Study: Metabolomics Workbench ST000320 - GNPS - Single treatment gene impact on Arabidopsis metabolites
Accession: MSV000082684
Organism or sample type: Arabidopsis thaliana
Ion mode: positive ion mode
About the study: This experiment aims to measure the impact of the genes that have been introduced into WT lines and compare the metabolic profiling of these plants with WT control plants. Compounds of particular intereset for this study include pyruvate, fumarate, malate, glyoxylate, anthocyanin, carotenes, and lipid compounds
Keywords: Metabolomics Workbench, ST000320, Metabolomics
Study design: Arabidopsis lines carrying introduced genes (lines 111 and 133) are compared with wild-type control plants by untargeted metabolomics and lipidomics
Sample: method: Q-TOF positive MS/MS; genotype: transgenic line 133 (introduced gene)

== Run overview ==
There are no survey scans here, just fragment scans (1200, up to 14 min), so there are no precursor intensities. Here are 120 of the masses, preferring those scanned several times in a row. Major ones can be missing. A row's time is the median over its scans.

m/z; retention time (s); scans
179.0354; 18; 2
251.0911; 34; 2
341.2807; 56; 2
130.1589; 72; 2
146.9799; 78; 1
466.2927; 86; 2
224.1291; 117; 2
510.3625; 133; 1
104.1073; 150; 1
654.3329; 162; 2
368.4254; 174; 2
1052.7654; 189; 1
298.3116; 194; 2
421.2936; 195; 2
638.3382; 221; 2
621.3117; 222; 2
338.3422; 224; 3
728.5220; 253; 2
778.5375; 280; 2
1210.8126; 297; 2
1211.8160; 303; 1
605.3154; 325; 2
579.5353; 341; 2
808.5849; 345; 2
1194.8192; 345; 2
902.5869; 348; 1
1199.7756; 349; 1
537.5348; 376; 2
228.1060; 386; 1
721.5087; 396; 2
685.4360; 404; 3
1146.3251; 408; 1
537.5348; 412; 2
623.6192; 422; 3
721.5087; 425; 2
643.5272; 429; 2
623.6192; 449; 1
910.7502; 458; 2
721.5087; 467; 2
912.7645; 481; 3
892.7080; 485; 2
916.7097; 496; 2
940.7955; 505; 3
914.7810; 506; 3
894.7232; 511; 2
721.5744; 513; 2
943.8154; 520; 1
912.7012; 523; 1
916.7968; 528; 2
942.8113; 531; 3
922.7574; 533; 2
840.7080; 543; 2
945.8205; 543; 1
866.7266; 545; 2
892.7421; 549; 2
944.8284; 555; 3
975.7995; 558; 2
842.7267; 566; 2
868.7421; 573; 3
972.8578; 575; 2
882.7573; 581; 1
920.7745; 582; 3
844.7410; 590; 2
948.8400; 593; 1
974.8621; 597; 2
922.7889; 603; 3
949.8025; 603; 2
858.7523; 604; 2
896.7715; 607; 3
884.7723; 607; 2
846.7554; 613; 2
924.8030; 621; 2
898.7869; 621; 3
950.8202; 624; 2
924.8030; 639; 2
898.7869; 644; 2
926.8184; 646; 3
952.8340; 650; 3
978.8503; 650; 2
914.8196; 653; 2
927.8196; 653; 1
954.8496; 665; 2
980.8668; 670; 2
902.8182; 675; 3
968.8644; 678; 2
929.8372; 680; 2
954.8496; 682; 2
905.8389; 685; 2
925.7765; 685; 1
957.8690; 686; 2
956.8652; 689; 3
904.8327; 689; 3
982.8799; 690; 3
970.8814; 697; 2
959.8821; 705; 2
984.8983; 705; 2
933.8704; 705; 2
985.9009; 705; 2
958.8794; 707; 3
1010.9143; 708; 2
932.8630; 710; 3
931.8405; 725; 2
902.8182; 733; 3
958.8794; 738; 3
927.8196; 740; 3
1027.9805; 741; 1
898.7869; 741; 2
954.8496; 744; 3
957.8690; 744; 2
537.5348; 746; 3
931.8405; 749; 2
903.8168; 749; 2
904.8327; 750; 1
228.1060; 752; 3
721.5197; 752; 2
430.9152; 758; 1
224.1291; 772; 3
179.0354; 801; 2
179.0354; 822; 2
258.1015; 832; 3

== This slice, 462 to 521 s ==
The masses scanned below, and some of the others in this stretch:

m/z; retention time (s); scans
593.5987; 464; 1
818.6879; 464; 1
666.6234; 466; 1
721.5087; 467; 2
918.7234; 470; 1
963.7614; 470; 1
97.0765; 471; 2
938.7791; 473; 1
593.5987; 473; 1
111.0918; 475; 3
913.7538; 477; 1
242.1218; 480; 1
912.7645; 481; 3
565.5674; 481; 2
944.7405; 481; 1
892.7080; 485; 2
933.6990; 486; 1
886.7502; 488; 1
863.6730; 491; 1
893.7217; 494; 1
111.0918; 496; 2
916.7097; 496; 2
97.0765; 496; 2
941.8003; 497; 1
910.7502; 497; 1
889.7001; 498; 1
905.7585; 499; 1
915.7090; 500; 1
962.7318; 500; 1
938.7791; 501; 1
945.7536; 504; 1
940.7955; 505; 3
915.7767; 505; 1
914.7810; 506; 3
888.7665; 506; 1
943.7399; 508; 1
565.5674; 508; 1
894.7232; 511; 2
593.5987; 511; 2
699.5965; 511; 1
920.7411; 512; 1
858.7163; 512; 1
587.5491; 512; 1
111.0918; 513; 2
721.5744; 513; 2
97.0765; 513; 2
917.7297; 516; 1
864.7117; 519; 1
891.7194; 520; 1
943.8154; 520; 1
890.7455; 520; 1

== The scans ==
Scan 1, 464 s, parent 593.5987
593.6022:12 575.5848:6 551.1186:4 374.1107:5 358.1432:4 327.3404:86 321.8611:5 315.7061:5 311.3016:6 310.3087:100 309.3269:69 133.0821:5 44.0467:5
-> Tentatively CCCCCCCCCCCCCCCCCC(=O)NCCNC(=O)CCCCCCCCCCCCCCCCC or a related isomer (C38H76N2O2, [M+H]+). (p = 0.67). Class: Fatty Acyls. This scan alone may not settle the call.
Peak assignments:
593.6022 = C38H77N2O2+ (precursor)
575.5848 = C38H75N2O+ (H2O lost)
310.3087 = C20H40NO+
309.3269 = C20H41N2+

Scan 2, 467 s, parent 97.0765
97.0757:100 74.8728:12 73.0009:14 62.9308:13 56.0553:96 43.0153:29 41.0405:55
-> Tentative composition C5H9N2+. This scan alone may not settle the call. Much of the strong signal is not assigned to this ion.

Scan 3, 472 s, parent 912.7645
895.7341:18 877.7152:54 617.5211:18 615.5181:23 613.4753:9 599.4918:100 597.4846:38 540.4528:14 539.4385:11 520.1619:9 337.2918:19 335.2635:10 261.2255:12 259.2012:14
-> Tentative composition C57H102NO7+. This scan alone may not settle the call. (p = 0.77).
Peak assignments:
895.7341 = C57H99O7+ (NH3 lost)
615.5181 = C36H71O7+
599.4918 = C38H65NO4+•
597.4846 = C39H65O4+
540.4528 = C36H60O3+•

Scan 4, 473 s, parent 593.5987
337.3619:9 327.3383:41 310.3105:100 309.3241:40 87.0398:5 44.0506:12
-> Tentatively CCCCCCCCCCCCCCCCCC(=O)NCCNC(=O)CCCCCCCCCCCCCCCCC or a related isomer (C38H76N2O2, [M+H]+). (p = 0.61). Class: Fatty Acyls. This scan alone may not settle the call.
Peak assignments:
310.3105 = C20H40NO+

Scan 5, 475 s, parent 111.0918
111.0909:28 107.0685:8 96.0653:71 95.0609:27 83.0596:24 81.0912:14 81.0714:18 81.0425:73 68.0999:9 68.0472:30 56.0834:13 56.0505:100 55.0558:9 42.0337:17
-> Ion formula C6H11N2+; adduct and structure open.

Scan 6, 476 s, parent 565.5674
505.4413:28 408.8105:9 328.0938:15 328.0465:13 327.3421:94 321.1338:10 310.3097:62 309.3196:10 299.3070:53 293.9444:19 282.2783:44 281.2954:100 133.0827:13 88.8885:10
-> Ion C36H73N2O2+, likely [M+H]+ of C36H72N2O2; structure open.

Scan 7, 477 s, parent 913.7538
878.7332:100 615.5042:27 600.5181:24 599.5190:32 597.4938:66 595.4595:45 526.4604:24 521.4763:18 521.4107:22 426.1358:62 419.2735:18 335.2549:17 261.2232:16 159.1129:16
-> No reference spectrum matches. No confident formula. Low-mass fragments fit 159.1129 C7H15N2O2+.

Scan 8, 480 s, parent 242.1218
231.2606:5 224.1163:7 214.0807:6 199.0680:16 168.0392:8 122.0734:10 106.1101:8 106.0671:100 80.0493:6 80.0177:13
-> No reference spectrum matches. No confident formula. Low-mass fragments fit 168.0392 C6H6N3O3+, 80.0493 C5H6N+.

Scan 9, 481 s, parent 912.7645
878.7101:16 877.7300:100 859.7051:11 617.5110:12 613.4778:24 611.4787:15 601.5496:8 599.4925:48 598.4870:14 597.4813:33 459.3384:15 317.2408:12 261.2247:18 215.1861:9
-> Tentative composition C57H102NO7+.

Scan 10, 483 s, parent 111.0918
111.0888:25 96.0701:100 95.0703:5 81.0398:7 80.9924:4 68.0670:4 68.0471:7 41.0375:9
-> Tentative composition C6H11N2+. Much of the strong signal is not assigned to this ion.

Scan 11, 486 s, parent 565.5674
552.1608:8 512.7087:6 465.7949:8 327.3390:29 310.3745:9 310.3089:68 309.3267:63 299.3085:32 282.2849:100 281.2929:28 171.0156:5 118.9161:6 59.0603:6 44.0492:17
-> Ion formula C36H73N2O2+; adduct and structure open. This scan alone may not settle the call.

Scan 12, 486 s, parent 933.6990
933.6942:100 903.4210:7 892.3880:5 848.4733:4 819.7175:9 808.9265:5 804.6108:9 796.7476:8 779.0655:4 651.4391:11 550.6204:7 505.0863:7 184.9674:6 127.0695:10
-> Tentative composition C57H98KO7+. Another ion of the same compound would help confirm this.

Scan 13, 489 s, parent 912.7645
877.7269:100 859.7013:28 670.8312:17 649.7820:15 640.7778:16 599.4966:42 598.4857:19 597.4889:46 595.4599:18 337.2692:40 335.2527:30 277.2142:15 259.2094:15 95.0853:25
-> Tentative composition C57H102NO7+. This scan alone may not settle the call.

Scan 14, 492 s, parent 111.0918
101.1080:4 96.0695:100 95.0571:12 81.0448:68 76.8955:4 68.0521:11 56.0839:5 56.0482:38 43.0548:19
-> Ion formula C6H11N2+; adduct and structure open.

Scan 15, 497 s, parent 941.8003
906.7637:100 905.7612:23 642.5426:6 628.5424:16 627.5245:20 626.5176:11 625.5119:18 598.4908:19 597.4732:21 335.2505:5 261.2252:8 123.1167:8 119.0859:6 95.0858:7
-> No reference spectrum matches. No confident formula. Low-mass fragments fit 123.1167 C9H15+, 119.0859 C9H11+, 95.0858 C7H11+.

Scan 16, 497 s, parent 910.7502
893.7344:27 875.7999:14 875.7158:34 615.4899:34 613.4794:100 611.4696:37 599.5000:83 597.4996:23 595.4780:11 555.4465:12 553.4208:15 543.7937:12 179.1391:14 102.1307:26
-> Ion formula C57H100NO7+; adduct and structure open. This scan alone may not settle the call.

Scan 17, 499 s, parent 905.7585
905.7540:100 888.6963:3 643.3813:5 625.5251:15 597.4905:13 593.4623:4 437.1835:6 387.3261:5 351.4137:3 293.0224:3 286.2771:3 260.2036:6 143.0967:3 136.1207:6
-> Tentative composition C59H101O6+.

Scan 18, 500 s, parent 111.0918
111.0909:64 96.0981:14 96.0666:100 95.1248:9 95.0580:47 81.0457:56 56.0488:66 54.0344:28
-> Ion formula C6H11N2+; adduct and structure open.

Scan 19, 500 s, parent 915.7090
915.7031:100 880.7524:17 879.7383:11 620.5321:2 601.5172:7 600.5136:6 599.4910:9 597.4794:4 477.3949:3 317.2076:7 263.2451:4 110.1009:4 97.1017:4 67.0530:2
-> Tentative composition C57H96NaO7+. Another ion of the same compound would help confirm this.

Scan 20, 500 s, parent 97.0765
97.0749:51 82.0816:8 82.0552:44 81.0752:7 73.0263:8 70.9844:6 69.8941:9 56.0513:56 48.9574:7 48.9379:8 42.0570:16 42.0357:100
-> Ion formula C5H9N2+; adduct and structure open. Much of the strong signal is not assigned to this ion.

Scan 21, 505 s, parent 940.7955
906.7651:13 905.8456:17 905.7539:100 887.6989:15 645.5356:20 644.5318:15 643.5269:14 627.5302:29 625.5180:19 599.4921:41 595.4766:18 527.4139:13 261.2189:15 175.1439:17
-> Tentative composition C59H106NO7+. (p = 0.55).
Peak assignments:
906.7651 = C59H102O6+•
905.7539 = C59H101O6+ (H2O + NH3 lost)
643.5269 = C41H71O5+
625.5180 = C41H69O4+
599.4921 = C38H65NO4+•
595.4766 = C35H65NO6+•

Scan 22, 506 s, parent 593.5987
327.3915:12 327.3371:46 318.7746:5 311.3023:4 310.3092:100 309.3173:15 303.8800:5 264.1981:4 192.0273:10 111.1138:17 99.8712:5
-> Ion C38H77N2O2+, likely [M+H]+ of C38H76N2O2; structure open. (p = 0.84). Class: Fatty Acyls.
Peak assignments:
327.3371 = C20H43N2O+
310.3092 = C20H40NO+
Candidates for C38H76N2O2 [M+H]+, with the chance of each:
CCCCCCCCCCCCCCCCCC(=O)NCCNC(=O)CCCCCCCCCCCCCCCCC (0.39)
CC(C)CCCCCCCCCCCCCCC(=O)NCCNC(=O)CCCCCCCCCCCCCCC(C)C (0.07)
something else (0.54)

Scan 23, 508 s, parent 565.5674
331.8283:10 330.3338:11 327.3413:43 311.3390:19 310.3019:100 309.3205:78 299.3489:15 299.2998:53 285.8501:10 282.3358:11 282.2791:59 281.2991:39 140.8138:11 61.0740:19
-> Tentative composition C36H73N2O2+. Much of the strong signal is not assigned to this ion.

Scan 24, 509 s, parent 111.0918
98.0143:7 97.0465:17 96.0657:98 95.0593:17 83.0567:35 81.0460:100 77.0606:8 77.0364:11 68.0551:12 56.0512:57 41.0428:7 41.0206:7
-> Ion formula C6H11N2+; adduct and structure open. This scan alone may not settle the call. Much of the strong signal is not assigned to this ion.

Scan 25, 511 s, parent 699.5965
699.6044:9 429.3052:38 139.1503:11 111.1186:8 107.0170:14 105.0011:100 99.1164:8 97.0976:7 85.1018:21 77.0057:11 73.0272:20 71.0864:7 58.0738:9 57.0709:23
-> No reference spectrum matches. No confident formula. Low-mass fragments fit 99.1164 C7H15+.

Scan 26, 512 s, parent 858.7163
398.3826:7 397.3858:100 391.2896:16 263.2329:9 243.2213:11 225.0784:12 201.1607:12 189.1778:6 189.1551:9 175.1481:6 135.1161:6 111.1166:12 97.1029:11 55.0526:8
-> Tentative composition C53H96NO7+. This scan alone may not settle the call.

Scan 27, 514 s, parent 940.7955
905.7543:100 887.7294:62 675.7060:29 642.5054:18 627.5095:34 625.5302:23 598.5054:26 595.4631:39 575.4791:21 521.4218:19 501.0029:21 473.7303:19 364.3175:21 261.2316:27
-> Tentative composition C59H106NO7+. This scan alone may not settle the call.

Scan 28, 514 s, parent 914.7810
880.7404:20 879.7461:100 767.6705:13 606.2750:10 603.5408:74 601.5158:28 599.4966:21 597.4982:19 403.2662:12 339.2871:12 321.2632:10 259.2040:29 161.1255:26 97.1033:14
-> Tentative composition C57H104NO7+. (p = 0.53).
Peak assignments:
880.7404 = C56H98NO6+
767.6705 = C54H87O2+
601.5158 = C39H69O4+
403.2662 = C21H39O7+
339.2871 = C21H39O3+
321.2632 = C17H37O5+
259.2040 = C18H27O+

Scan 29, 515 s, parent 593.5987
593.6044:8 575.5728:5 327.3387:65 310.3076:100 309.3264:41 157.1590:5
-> Ion formula C38H77N2O2+; adduct and structure open. This scan alone may not settle the call.

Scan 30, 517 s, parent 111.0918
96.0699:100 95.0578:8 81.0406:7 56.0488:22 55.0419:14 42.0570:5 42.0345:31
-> Ion formula C6H11N2+; adduct and structure open. This scan alone may not settle the call. Much of the strong signal is not assigned to this ion.

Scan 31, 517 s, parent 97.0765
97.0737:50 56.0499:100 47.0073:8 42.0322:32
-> Tentative composition C5H9N2+. (p = 0.74).
Peak assignments:
56.0499 = C3H6N+ (C2H3N lost)

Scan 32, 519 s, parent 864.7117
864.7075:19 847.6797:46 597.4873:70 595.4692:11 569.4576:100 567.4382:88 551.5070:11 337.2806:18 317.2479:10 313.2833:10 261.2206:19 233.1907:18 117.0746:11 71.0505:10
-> Level 3: TG 52:8 | C55H90O6 | [M+NH4]+. Only the total of carbons and double bonds is known.
Peak assignments:
864.7075 = C55H94NO6+ (precursor)
847.6797 = C55H91O6+ (NH3 lost)
597.4873 = C39H65O4+
595.4692 = C39H63O4+
569.4576 = C37H61O4+
567.4382 = C37H59O4+
551.5070 = C38H65NO+•
317.2479 = C21H33O2+
261.2206 = C18H29O+

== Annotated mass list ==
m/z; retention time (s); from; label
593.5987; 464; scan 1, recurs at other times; tentatively CCCCCCCCCCCCCCCCCC(=O)NCCNC(=O)CCCCCCCCCCCCCCCCC or an isomer, C38H76N2O2 [M+H]+, usually a lab contaminant (perhaps background, or a peak's tail)
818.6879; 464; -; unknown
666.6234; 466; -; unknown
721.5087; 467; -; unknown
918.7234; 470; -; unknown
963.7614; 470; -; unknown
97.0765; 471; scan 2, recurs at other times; tentatively C5H9N2+ (the spectrum may be mixed) (perhaps background, or a peak's tail)
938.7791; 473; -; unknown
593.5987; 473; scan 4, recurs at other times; tentatively CCCCCCCCCCCCCCCCCC(=O)NCCNC(=O)CCCCCCCCCCCCCCCCC or an isomer, C38H76N2O2 [M+H]+, usually a lab contaminant (perhaps background, or a peak's tail)
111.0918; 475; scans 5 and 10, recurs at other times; probably C6H11N2+ (perhaps background, or a peak's tail)
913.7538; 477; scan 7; unknown
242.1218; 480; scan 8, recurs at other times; unknown (perhaps background, or a peak's tail)
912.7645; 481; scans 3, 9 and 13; tentatively C57H102NO7+
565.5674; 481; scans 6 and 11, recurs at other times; probably C36H72N2O2 [M+H]+ (perhaps background, or a peak's tail)
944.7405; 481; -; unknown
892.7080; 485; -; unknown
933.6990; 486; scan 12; tentatively C57H98KO7+
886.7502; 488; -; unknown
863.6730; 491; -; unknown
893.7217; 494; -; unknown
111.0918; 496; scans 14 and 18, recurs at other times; probably C6H11N2+ (perhaps background, or a peak's tail)
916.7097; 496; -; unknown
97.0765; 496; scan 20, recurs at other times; probably C5H9N2+ (the spectrum may be mixed) (perhaps background, or a peak's tail)
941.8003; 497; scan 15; unknown
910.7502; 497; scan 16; probably C57H100NO7+
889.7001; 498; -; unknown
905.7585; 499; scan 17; tentatively C59H101O6+
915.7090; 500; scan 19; tentatively C57H96NaO7+
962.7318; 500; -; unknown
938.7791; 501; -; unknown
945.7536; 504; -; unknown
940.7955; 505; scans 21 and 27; tentatively C59H106NO7+
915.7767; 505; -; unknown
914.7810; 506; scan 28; tentatively C57H104NO7+
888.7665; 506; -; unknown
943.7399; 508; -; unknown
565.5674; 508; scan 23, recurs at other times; tentatively C36H73N2O2+ (the spectrum may be mixed) (perhaps background, or a peak's tail)
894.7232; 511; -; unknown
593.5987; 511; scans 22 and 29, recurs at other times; probably C38H76N2O2 [M+H]+ (perhaps background, or a peak's tail)
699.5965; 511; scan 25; unknown
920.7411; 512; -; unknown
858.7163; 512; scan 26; tentatively C53H96NO7+
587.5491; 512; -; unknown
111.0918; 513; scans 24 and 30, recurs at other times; probably C6H11N2+ (the spectrum may be mixed) (perhaps background, or a peak's tail)
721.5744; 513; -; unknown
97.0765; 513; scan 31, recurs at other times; tentatively C5H9N2+ (perhaps background, or a peak's tail)
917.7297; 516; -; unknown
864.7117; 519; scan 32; TG 52:8, C55H90O6 [M+NH4]+
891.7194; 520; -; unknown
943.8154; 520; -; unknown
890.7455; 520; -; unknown